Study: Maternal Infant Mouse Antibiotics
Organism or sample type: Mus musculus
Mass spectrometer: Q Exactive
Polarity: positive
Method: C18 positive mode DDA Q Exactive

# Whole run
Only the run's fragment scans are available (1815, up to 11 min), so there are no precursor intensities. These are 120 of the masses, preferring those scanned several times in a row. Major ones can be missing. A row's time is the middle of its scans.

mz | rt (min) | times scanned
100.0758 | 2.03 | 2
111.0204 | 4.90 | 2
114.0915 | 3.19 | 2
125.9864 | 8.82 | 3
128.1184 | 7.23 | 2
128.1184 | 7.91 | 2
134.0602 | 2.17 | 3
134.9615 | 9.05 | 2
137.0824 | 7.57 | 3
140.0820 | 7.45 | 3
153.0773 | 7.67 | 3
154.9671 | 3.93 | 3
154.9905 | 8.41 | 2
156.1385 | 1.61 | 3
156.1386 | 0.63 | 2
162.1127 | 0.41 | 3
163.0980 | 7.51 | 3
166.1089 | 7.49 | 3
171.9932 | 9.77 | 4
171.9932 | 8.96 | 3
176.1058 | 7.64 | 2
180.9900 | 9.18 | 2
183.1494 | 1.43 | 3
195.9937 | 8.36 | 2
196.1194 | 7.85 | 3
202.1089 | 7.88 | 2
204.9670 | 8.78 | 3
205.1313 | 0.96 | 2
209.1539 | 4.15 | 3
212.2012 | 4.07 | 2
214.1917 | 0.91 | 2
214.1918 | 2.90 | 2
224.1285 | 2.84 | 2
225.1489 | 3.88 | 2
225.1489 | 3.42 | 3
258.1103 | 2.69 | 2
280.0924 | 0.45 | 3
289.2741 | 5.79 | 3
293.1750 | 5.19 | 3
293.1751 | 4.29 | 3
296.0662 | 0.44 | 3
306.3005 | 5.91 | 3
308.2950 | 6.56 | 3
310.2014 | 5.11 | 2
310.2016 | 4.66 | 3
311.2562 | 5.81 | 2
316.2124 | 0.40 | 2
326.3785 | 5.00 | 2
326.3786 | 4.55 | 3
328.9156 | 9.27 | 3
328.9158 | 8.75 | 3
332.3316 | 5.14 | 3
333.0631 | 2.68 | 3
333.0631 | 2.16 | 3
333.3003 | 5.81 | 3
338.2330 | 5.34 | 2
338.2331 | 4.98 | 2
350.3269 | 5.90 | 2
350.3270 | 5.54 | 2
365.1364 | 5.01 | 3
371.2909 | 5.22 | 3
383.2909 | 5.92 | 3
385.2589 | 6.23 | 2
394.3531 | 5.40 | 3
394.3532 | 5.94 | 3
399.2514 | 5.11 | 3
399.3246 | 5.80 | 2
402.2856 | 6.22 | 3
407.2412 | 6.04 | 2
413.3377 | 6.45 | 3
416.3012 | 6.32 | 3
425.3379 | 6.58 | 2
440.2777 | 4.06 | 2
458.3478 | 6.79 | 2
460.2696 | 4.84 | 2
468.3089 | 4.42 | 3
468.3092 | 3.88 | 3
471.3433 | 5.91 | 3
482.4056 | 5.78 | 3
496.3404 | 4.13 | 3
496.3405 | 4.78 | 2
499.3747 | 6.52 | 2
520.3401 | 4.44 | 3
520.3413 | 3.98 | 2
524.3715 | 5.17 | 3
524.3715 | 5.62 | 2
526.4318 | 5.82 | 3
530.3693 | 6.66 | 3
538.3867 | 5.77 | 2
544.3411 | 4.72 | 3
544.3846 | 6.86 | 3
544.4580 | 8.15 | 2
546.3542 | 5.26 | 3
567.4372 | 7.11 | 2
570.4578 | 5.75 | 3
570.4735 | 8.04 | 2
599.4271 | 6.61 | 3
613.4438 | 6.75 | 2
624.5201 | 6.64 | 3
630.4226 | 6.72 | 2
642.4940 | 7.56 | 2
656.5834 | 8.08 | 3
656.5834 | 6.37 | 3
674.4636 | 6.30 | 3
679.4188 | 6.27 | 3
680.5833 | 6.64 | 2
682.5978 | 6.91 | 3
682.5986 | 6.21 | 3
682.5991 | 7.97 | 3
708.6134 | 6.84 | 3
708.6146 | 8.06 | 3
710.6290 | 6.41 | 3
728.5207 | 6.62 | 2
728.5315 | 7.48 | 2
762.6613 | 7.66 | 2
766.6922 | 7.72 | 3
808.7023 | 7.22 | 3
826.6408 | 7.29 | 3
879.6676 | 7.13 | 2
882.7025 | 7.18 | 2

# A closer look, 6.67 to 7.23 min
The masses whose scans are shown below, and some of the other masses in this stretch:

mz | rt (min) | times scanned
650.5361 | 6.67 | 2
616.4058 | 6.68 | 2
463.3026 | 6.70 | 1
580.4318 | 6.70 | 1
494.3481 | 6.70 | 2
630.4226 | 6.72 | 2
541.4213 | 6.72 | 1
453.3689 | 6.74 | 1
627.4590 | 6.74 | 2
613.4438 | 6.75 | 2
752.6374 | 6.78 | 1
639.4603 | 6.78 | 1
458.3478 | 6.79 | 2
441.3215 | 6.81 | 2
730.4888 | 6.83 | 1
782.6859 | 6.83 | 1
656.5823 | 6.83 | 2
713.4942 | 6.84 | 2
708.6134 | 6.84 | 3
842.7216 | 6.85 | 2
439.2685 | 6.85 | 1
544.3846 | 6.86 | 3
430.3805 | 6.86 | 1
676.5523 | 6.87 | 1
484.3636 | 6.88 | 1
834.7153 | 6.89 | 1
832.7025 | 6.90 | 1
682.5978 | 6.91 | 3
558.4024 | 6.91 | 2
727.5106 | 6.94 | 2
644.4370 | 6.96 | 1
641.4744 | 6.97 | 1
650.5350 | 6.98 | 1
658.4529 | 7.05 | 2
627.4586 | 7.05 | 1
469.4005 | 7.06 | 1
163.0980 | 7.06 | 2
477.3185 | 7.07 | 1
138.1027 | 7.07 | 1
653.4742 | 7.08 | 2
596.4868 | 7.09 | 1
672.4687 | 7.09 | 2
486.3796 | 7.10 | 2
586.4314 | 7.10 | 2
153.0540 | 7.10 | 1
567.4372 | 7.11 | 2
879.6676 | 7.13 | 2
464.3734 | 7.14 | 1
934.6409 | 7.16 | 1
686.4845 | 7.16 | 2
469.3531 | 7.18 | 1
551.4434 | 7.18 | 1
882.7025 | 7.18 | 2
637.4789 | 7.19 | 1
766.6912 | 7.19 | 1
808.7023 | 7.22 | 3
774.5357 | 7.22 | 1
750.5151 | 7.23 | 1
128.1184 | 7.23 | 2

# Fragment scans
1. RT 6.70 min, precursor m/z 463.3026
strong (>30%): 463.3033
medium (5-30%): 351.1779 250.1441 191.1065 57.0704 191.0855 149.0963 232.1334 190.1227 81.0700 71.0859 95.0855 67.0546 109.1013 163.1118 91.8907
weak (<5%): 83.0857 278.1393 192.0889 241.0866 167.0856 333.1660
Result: Best ion formula, uncertain: C25H44NaO6+.
Annotated peaks: 463.3033 C25H44NaO6+ (precursor); 351.1779 C17H28NaO6+; 191.1065 C12H15O2+; 191.0855 C15H11+; 167.0856 C13H11+; 163.1118 C11H15O+; 149.0963 C10H13O+; 109.1013 C8H13+; 95.0855 C7H11+; 83.0857 C6H11+; 81.0700 C6H9+; 71.0859 C5H11+; 67.0546 C5H7+; 57.0704 C4H9+

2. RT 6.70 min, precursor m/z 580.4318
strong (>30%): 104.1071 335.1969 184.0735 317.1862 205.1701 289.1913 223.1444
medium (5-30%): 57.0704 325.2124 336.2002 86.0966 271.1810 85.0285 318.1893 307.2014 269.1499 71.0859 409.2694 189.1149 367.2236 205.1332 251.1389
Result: Small ions: 104.1071 C5H14NO+, 86.0966 C5H12N+, 85.0285 C4H5O2+, 71.0859 C5H11+, 57.0704 C4H9+. Commonly read as 104.1071 (choline), though other structures fit. No confident formula. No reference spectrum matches.

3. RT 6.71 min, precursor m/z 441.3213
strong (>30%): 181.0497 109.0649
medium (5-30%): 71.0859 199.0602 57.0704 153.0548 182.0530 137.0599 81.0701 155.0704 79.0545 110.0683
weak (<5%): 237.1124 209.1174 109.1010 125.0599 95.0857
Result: Best ion formula, uncertain: C25H45O6+.
Annotated peaks: 237.1124 C13H17O4+; 199.0602 C9H11O5+; 181.0497 C9H9O4+; 155.0704 C8H11O3+; 153.0548 C8H9O3+; 137.0599 C8H9O2+; 109.0649 C7H9O+; 81.0701 C6H9+; 79.0545 C6H7+; 71.0859 C5H11+; 57.0704 C4H9+
Candidates for C25H44O6 [M+H]+, with the chance of each: 3,4-bis(2-ethylhexoxycarbonyl)cyclohexane-1-carboxylic acid, CCCCC(CC)COC(=O)C1CCC(C(=O)O)CC1C(=O)OCC(CC)CCCC, p=0.09; 3,5-bis(2-ethylhexoxycarbonyl)cyclohexane-1-carboxylic acid, CCCCC(CC)COC(=O)C1CC(C(=O)O)CC(C(=O)OCC(CC)CCCC)C1, p=0.05; 2,5-bis(2-ethylhexoxycarbonyl)cyclohexane-1-carboxylic acid, CCCCC(CC)COC(=O)C1CCC(C(=O)OCC(CC)CCCC)C(C(=O)O)C1, p=0.05; CC(C)CCCCCOC(=O)C1CCC(C(=O)O)CC1C(=O)OCCCCCC(C)C, p=0.04; 3,4-bis(octoxycarbonyl)cyclohexane-1-carboxylic acid, CCCCCCCCOC(=O)C1CCC(C(=O)O)CC1C(=O)OCCCCCCCC, p=0.03; none of these, p=0.74

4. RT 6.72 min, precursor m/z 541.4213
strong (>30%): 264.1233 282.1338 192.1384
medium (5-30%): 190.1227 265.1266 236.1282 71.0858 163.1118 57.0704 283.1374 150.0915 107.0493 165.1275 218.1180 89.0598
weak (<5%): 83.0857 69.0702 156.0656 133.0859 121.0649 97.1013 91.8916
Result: Formula candidates: C30H57N2O6+, score 0.76. The first would be C30H53NO6 as [M+NH4]+. If C30H57N2O6+: assigned ions: 282.1338 C14H20NO5+, 264.1233 C14H18NO4+, 236.1282 C13H18NO3+, 218.1180 C13H16NO2+, 192.1384 C12H18NO+, 190.1227 C12H16NO+, 165.1275 C11H17O+, 163.1118 C11H15O+, 156.0656 C7H10NO3+, 150.0915 C9H12NO+, 107.0493 C7H7O+, 83.0857 C6H11+, 71.0858 C5H11+, 69.0702 C5H9+, 57.0704 C4H9+. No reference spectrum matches.

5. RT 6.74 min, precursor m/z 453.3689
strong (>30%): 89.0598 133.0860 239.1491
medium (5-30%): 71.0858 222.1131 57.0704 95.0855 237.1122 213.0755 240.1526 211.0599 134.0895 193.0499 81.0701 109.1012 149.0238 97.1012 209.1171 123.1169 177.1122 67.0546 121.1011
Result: Small ions: 133.0860 C6H13O3+, 123.1169 C9H15+, 121.1011 C9H13+, 109.1012 C8H13+, 97.1012 C7H13+, 95.0855 C7H11+, 89.0598 C4H9O2+, 81.0701 C6H9+, 71.0858 C5H11+, 67.0546 C5H7+, 57.0704 C4H9+. Commonly read as 133.0860 (polyethylene glycol unit), 89.0598 (polyethylene glycol unit), though other structures fit. No confident formula. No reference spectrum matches.

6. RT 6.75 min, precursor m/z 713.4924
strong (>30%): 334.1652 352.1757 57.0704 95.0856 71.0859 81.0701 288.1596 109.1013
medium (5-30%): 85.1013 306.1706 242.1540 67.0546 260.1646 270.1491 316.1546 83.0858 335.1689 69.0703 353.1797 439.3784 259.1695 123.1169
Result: Best ion formula, uncertain: C38H69N2O10+.
Annotated peaks: 439.3784 C27H51O4+; 352.1757 C18H26NO6+; 334.1652 C18H24NO5+; 316.1546 C18H22NO4+; 306.1706 C17H24NO4+; 288.1596 C17H22NO3+; 270.1491 C17H20NO2+; 260.1646 C16H22NO2+; 259.1695 C17H23O2+; 242.1540 C16H20NO+; 123.1169 C9H15+; 109.1013 C8H13+; 95.0856 C7H11+; 85.1013 C6H13+; 83.0858 C6H11+; 81.0701 C6H9+; 71.0859 C5H11+; 69.0703 C5H9+; 67.0546 C5H7+; 57.0704 C4H9+

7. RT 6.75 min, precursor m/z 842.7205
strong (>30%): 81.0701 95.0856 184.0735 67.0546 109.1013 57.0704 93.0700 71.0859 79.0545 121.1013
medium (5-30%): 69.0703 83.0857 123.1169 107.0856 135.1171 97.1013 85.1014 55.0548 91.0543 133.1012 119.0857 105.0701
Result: Small ions: 135.1171 C10H15+, 133.1012 C10H13+, 123.1169 C9H15+, 121.1013 C9H13+, 119.0857 C9H11+, 109.1013 C8H13+, 107.0856 C8H11+, 105.0701 C8H9+, 97.1013 C7H13+, 95.0856 C7H11+, 93.0700 C7H9+, 91.0543 C7H7+, 85.1014 C6H13+, 83.0857 C6H11+, 81.0701 C6H9+, 79.0545 C6H7+, 71.0859 C5H11+, 69.0703 C5H9+, 67.0546 C5H7+, 57.0704 C4H9+, 55.0548 C4H7+. Commonly read as 91.0543 (benzyl or tropylium), though other structures fit. No confident formula. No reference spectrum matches.

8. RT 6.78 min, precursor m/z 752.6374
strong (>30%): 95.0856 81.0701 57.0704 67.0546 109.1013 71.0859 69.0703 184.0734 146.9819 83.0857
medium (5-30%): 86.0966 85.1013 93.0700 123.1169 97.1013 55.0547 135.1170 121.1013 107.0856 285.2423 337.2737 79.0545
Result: Small ions: 135.1170 C10H15+, 123.1169 C9H15+, 121.1013 C9H13+, 109.1013 C8H13+, 107.0856 C8H11+, 97.1013 C7H13+, 95.0856 C7H11+, 93.0700 C7H9+, 86.0966 C5H12N+, 85.1013 C6H13+, 83.0857 C6H11+, 81.0701 C6H9+, 79.0545 C6H7+, 71.0859 C5H11+, 69.0703 C5H9+, 67.0546 C5H7+, 57.0704 C4H9+, 55.0547 C4H7+. No confident formula. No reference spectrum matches.

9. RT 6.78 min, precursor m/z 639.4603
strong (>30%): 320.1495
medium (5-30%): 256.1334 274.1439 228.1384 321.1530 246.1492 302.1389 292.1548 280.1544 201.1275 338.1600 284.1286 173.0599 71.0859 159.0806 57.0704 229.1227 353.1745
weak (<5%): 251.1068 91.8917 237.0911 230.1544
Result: Small ions: 71.0859 C5H11+, 57.0704 C4H9+. No confident formula. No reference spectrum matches.

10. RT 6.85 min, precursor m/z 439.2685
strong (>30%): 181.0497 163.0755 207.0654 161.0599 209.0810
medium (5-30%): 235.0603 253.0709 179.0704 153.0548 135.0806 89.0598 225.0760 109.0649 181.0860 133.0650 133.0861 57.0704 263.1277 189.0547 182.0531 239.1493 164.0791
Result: Small ions: 153.0548 C8H9O3+, 135.0806 C9H11O+, 133.0861 C6H13O3+, 109.0649 C7H9O+, 89.0598 C4H9O2+, 57.0704 C4H9+. Commonly read as 89.0598 (polyethylene glycol unit), though other structures fit. Formula candidates: C24H39O7+, score 0.41. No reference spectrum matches.

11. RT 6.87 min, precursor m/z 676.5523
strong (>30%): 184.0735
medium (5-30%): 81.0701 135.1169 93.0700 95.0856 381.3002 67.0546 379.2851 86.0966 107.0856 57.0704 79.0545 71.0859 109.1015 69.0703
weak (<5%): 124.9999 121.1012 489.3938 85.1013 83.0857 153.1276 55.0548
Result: Small ions: 135.1169 C10H15+, 109.1015 C8H13+, 107.0856 C8H11+, 95.0856 C7H11+, 93.0700 C7H9+, 86.0966 C5H12N+, 81.0701 C6H9+, 79.0545 C6H7+, 71.0859 C5H11+, 69.0703 C5H9+, 67.0546 C5H7+, 57.0704 C4H9+. No confident formula. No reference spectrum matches.

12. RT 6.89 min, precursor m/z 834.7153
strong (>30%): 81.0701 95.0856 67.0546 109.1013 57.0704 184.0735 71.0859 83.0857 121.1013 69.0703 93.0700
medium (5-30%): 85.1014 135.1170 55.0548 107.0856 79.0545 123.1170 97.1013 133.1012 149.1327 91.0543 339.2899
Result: Small ions: 149.1327 C11H17+, 135.1170 C10H15+, 133.1012 C10H13+, 123.1170 C9H15+, 121.1013 C9H13+, 109.1013 C8H13+, 107.0856 C8H11+, 97.1013 C7H13+, 95.0856 C7H11+, 93.0700 C7H9+, 91.0543 C7H7+, 85.1014 C6H13+, 83.0857 C6H11+, 81.0701 C6H9+, 79.0545 C6H7+, 71.0859 C5H11+, 69.0703 C5H9+, 67.0546 C5H7+, 57.0704 C4H9+, 55.0548 C4H7+. No confident formula. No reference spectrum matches.

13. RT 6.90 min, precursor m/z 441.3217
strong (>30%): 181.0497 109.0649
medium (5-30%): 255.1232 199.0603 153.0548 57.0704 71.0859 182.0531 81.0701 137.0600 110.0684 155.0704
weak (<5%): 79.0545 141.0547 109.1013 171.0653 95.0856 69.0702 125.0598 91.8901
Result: Best ion formula, uncertain: C25H45O6+.
Annotated peaks: 255.1232 C13H19O5+; 199.0603 C9H11O5+; 181.0497 C9H9O4+; 155.0704 C8H11O3+; 153.0548 C8H9O3+; 141.0547 C7H9O3+; 137.0600 C8H9O2+; 109.0649 C7H9O+; 81.0701 C6H9+; 79.0545 C6H7+; 71.0859 C5H11+; 57.0704 C4H9+
Candidates for C25H44O6 [M+H]+, with the chance of each: 3,4-bis(2-ethylhexoxycarbonyl)cyclohexane-1-carboxylic acid, CCCCC(CC)COC(=O)C1CCC(C(=O)O)CC1C(=O)OCC(CC)CCCC, p=0.09; 3,5-bis(2-ethylhexoxycarbonyl)cyclohexane-1-carboxylic acid, CCCCC(CC)COC(=O)C1CC(C(=O)O)CC(C(=O)OCC(CC)CCCC)C1, p=0.05; 2,5-bis(2-ethylhexoxycarbonyl)cyclohexane-1-carboxylic acid, CCCCC(CC)COC(=O)C1CCC(C(=O)OCC(CC)CCCC)C(C(=O)O)C1, p=0.05; CC(C)CCCCCOC(=O)C1CCC(C(=O)O)CC1C(=O)OCCCCCC(C)C, p=0.04; 3,4-bis(octoxycarbonyl)cyclohexane-1-carboxylic acid, CCCCCCCCOC(=O)C1CCC(C(=O)O)CC1C(=O)OCCCCCCCC, p=0.03; none of these, p=0.74

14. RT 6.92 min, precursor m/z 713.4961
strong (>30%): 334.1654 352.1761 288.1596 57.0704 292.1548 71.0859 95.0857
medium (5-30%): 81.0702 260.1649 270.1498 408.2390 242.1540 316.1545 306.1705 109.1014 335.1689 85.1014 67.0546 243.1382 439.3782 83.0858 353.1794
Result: Small ions: 109.1014 C8H13+, 95.0857 C7H11+, 85.1014 C6H13+, 83.0858 C6H11+, 81.0702 C6H9+, 71.0859 C5H11+, 67.0546 C5H7+, 57.0704 C4H9+. Formula candidates: C38H69N2O10+, score 0.24. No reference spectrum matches.

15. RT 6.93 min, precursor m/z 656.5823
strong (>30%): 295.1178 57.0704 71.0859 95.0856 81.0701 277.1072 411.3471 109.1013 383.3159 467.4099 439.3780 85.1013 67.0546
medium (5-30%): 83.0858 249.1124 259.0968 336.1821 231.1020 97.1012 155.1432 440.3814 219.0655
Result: Ion formula C39H78NO6+; adduct and structure open.
Annotated peaks: 467.4099 C29H55O4+; 439.3780 C27H51O4+; 411.3471 C25H47O4+; 383.3159 C23H43O4+; 155.1432 C10H19O+; 109.1013 C8H13+; 97.1012 C7H13+; 95.0856 C7H11+; 85.1013 C6H13+; 83.0858 C6H11+; 81.0701 C6H9+; 71.0859 C5H11+; 67.0546 C5H7+; 57.0704 C4H9+

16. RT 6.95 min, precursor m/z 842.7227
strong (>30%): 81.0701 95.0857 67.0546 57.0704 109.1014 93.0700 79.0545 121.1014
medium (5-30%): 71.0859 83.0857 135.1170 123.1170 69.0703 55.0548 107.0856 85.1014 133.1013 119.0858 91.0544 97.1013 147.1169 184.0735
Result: Best ion formula, uncertain: C53H96NO6+.
Annotated peaks: 147.1169 C11H15+; 135.1170 C10H15+; 133.1013 C10H13+; 123.1170 C9H15+; 121.1014 C9H13+; 119.0858 C9H11+; 109.1014 C8H13+; 107.0856 C8H11+; 97.1013 C7H13+; 95.0857 C7H11+; 93.0700 C7H9+; 91.0544 C7H7+; 85.1014 C6H13+; 83.0857 C6H11+; 81.0701 C6H9+; 79.0545 C6H7+; 71.0859 C5H11+; 69.0703 C5H9+; 67.0546 C5H7+; 57.0704 C4H9+; 55.0548 C4H7+

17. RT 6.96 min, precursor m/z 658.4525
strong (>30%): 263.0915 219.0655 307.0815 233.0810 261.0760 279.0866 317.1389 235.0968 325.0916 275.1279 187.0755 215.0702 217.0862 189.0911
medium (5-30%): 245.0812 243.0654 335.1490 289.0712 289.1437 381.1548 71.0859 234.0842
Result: Small ions: 71.0859 C5H11+. No confident formula. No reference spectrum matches.

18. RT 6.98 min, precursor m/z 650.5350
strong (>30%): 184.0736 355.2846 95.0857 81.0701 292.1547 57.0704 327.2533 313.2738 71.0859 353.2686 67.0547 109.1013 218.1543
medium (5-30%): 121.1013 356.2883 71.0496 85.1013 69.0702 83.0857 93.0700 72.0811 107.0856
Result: Small ions: 121.1013 C9H13+, 109.1013 C8H13+, 107.0856 C8H11+, 95.0857 C7H11+, 93.0700 C7H9+, 85.1013 C6H13+, 83.0857 C6H11+, 81.0701 C6H9+, 72.0811 C4H10N+, 71.0859 C5H11+, 71.0496 C4H7O+, 69.0702 C5H9+, 67.0547 C5H7+, 57.0704 C4H9+. No confident formula. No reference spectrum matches.

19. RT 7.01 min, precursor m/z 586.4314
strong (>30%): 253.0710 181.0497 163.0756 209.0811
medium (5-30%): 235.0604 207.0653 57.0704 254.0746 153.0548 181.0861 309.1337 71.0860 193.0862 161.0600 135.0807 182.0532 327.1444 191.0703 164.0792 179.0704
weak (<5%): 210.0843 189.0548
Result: Likely formula C32H56O8 ([M+NH4]+, ion C32H60NO8+).
Annotated peaks: 309.1337 C16H21O6+; 253.0710 C12H13O6+; 235.0604 C12H11O5+; 209.0811 C11H13O4+; 207.0653 C11H11O4+; 193.0862 C11H13O3+; 191.0703 C11H11O3+; 181.0861 C10H13O3+; 181.0497 C9H9O4+; 179.0704 C10H11O3+; 163.0756 C10H11O2+; 161.0600 C10H9O2+; 153.0548 C8H9O3+; 135.0807 C9H11O+; 71.0860 C5H11+; 57.0704 C4H9+

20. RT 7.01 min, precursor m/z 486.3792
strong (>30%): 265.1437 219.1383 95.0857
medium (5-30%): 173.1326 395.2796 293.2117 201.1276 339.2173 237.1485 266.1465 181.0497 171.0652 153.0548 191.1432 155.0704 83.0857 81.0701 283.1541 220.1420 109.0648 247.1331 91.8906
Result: Likely formula C27H48O6 ([M+NH4]+, ion C27H52NO6+).
Annotated peaks: 265.1437 C15H21O4+; 247.1331 C15H19O3+; 237.1485 C14H21O3+; 219.1383 C14H19O2+; 201.1276 C14H17O+; 191.1432 C13H19O+; 181.0497 C9H9O4+; 173.1326 C13H17+; 171.0652 C8H11O4+; 155.0704 C8H11O3+; 153.0548 C8H9O3+; 109.0648 C7H9O+; 95.0857 C7H11+; 83.0857 C6H11+; 81.0701 C6H9+

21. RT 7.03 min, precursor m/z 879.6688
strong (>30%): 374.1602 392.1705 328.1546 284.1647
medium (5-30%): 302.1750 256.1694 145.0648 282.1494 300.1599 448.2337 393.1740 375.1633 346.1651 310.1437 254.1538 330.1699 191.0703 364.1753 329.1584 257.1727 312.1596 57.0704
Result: Small ions: 57.0704 C4H9+. No confident formula. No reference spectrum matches.

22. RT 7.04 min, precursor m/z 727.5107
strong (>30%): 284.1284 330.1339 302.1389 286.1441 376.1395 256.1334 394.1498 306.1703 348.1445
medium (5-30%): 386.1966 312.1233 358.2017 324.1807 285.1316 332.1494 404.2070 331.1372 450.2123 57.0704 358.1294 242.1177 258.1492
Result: Best ion formula, uncertain: C39H71N2O10+. Another ion of the same compound would help confirm this.
Annotated peaks: 394.1498 C19H24NO8+; 386.1966 C22H28NO5+; 376.1395 C19H22NO7+; 358.2017 C21H28NO4+; 358.1294 C19H20NO6+; 348.1445 C18H22NO6+; 332.1494 C18H22NO5+; 330.1339 C18H20NO5+; 324.1807 C17H26NO5+; 312.1233 C18H18NO4+; 306.1703 C17H24NO4+; 302.1389 C17H20NO4+; 286.1441 C17H20NO3+; 284.1284 C17H18NO3+; 258.1492 C16H20NO2+; 256.1334 C16H18NO2+; 242.1177 C15H16NO2+; 57.0704 C4H9+

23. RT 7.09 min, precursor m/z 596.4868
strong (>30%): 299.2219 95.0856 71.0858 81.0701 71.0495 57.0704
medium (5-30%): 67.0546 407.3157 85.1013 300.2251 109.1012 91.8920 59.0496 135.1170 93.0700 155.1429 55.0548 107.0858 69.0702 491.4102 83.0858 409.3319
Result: Best ion formula, uncertain: C35H66NO6+.
Annotated peaks: 491.4102 C31H55O4+; 409.3319 C25H45O4+; 407.3157 C25H43O4+; 299.2219 C17H31O4+; 155.1429 C10H19O+; 135.1170 C10H15+; 109.1012 C8H13+; 107.0858 C8H11+; 95.0856 C7H11+; 93.0700 C7H9+; 85.1013 C6H13+; 83.0858 C6H11+; 81.0701 C6H9+; 71.0858 C5H11+; 71.0495 C4H7O+; 69.0702 C5H9+; 67.0546 C5H7+; 59.0496 C3H7O+; 57.0704 C4H9+; 55.0548 C4H7+

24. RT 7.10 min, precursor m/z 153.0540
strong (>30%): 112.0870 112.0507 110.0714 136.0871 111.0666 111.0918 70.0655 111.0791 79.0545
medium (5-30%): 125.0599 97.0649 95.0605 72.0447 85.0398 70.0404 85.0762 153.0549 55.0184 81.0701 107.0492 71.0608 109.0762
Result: Losses from the precursor: CO to 125.0599, CH2O2 to 107.0492, C2H2O3 to 79.0545. Small ions: 125.0599 C7H9O2+, 112.0507 C4H6N3O+, 107.0492 C7H7O+, 97.0649 C6H9O+, 95.0605 C5H7N2+, 85.0398 C3H5N2O+, 81.0701 C6H9+, 79.0545 C6H7+, 72.0447 C3H6NO+, 71.0608 C3H7N2+, 70.0404 C2H4N3+, 55.0184 C3H3O+. No confident formula. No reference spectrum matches.

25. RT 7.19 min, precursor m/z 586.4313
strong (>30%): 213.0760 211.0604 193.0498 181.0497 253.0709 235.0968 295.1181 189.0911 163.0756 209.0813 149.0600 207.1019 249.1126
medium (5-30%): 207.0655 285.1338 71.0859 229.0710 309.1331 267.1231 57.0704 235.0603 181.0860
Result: Likely formula C32H56O8 ([M+NH4]+, ion C32H60NO8+). A better scan would help confirm this.
Annotated peaks: 309.1331 C16H21O6+; 295.1181 C15H19O6+; 285.1338 C14H21O6+; 267.1231 C14H19O5+; 253.0709 C12H13O6+; 249.1126 C14H17O4+; 235.0968 C13H15O4+; 235.0603 C12H11O5+; 229.0710 C10H13O6+; 213.0760 C10H13O5+; 211.0604 C10H11O5+; 209.0813 C11H13O4+; 207.1019 C12H15O3+; 207.0655 C11H11O4+; 193.0498 C10H9O4+; 189.0911 C12H13O2+; 181.0860 C10H13O3+; 181.0497 C9H9O4+; 163.0756 C10H11O2+; 149.0600 C9H9O2+; 71.0859 C5H11+; 57.0704 C4H9+

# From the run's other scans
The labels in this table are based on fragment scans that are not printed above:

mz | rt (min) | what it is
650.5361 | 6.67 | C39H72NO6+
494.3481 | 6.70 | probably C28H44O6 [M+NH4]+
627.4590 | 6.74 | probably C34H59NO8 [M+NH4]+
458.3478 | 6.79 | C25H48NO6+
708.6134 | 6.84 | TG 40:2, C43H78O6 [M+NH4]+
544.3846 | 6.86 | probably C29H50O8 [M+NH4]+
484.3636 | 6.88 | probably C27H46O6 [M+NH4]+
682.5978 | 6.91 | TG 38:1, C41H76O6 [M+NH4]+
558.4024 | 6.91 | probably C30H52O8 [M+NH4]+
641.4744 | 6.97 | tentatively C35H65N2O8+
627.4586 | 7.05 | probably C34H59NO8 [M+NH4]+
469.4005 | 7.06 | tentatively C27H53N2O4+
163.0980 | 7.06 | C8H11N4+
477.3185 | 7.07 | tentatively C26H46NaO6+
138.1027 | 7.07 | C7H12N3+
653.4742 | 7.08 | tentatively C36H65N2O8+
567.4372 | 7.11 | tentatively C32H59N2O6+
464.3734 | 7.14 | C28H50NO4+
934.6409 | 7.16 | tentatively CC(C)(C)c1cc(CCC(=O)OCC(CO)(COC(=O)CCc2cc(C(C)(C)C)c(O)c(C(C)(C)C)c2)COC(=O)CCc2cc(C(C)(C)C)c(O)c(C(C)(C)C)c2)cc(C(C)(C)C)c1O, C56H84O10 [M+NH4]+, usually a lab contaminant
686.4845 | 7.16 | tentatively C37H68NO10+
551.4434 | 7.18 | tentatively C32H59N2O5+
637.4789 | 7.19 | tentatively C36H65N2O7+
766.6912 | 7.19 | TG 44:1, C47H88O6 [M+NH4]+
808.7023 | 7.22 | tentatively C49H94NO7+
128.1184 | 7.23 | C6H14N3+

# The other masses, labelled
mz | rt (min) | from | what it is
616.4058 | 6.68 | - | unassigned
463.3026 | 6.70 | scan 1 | tentatively C25H44NaO6+
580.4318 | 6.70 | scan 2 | unassigned
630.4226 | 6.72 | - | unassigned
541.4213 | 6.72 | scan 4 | unassigned
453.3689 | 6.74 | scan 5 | unassigned
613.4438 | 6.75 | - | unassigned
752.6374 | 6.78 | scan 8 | unassigned
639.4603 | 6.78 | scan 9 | unassigned
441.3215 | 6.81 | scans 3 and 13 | tentatively C25H45O6+
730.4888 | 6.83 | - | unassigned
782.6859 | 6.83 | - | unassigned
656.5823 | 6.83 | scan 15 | C39H78NO6+
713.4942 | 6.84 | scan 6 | tentatively C38H69N2O10+
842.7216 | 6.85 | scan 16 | tentatively C53H96NO6+
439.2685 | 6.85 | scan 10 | unassigned
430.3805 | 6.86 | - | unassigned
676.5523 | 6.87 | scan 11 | unassigned
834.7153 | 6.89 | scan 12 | unassigned
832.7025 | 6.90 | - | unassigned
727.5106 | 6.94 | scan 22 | tentatively C39H71N2O10+
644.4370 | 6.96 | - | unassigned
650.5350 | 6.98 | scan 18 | unassigned
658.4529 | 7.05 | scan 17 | unassigned
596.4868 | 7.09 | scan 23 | tentatively C35H66NO6+
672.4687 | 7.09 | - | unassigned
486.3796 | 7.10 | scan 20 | probably C27H48O6 [M+NH4]+
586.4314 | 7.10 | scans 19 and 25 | probably C32H56O8 [M+NH4]+
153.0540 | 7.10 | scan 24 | unassigned
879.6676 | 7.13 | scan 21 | unassigned
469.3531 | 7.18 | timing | probably [M+H]+ of the molecule that gives 486.3796 (C27H48O6)
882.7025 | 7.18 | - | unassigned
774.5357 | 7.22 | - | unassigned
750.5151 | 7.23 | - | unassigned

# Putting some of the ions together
- At 7.10 min, 2 masses probably come from one molecule, C27H48O6: 486.3796 [M+NH4]+ and 469.3531 [M+H]+.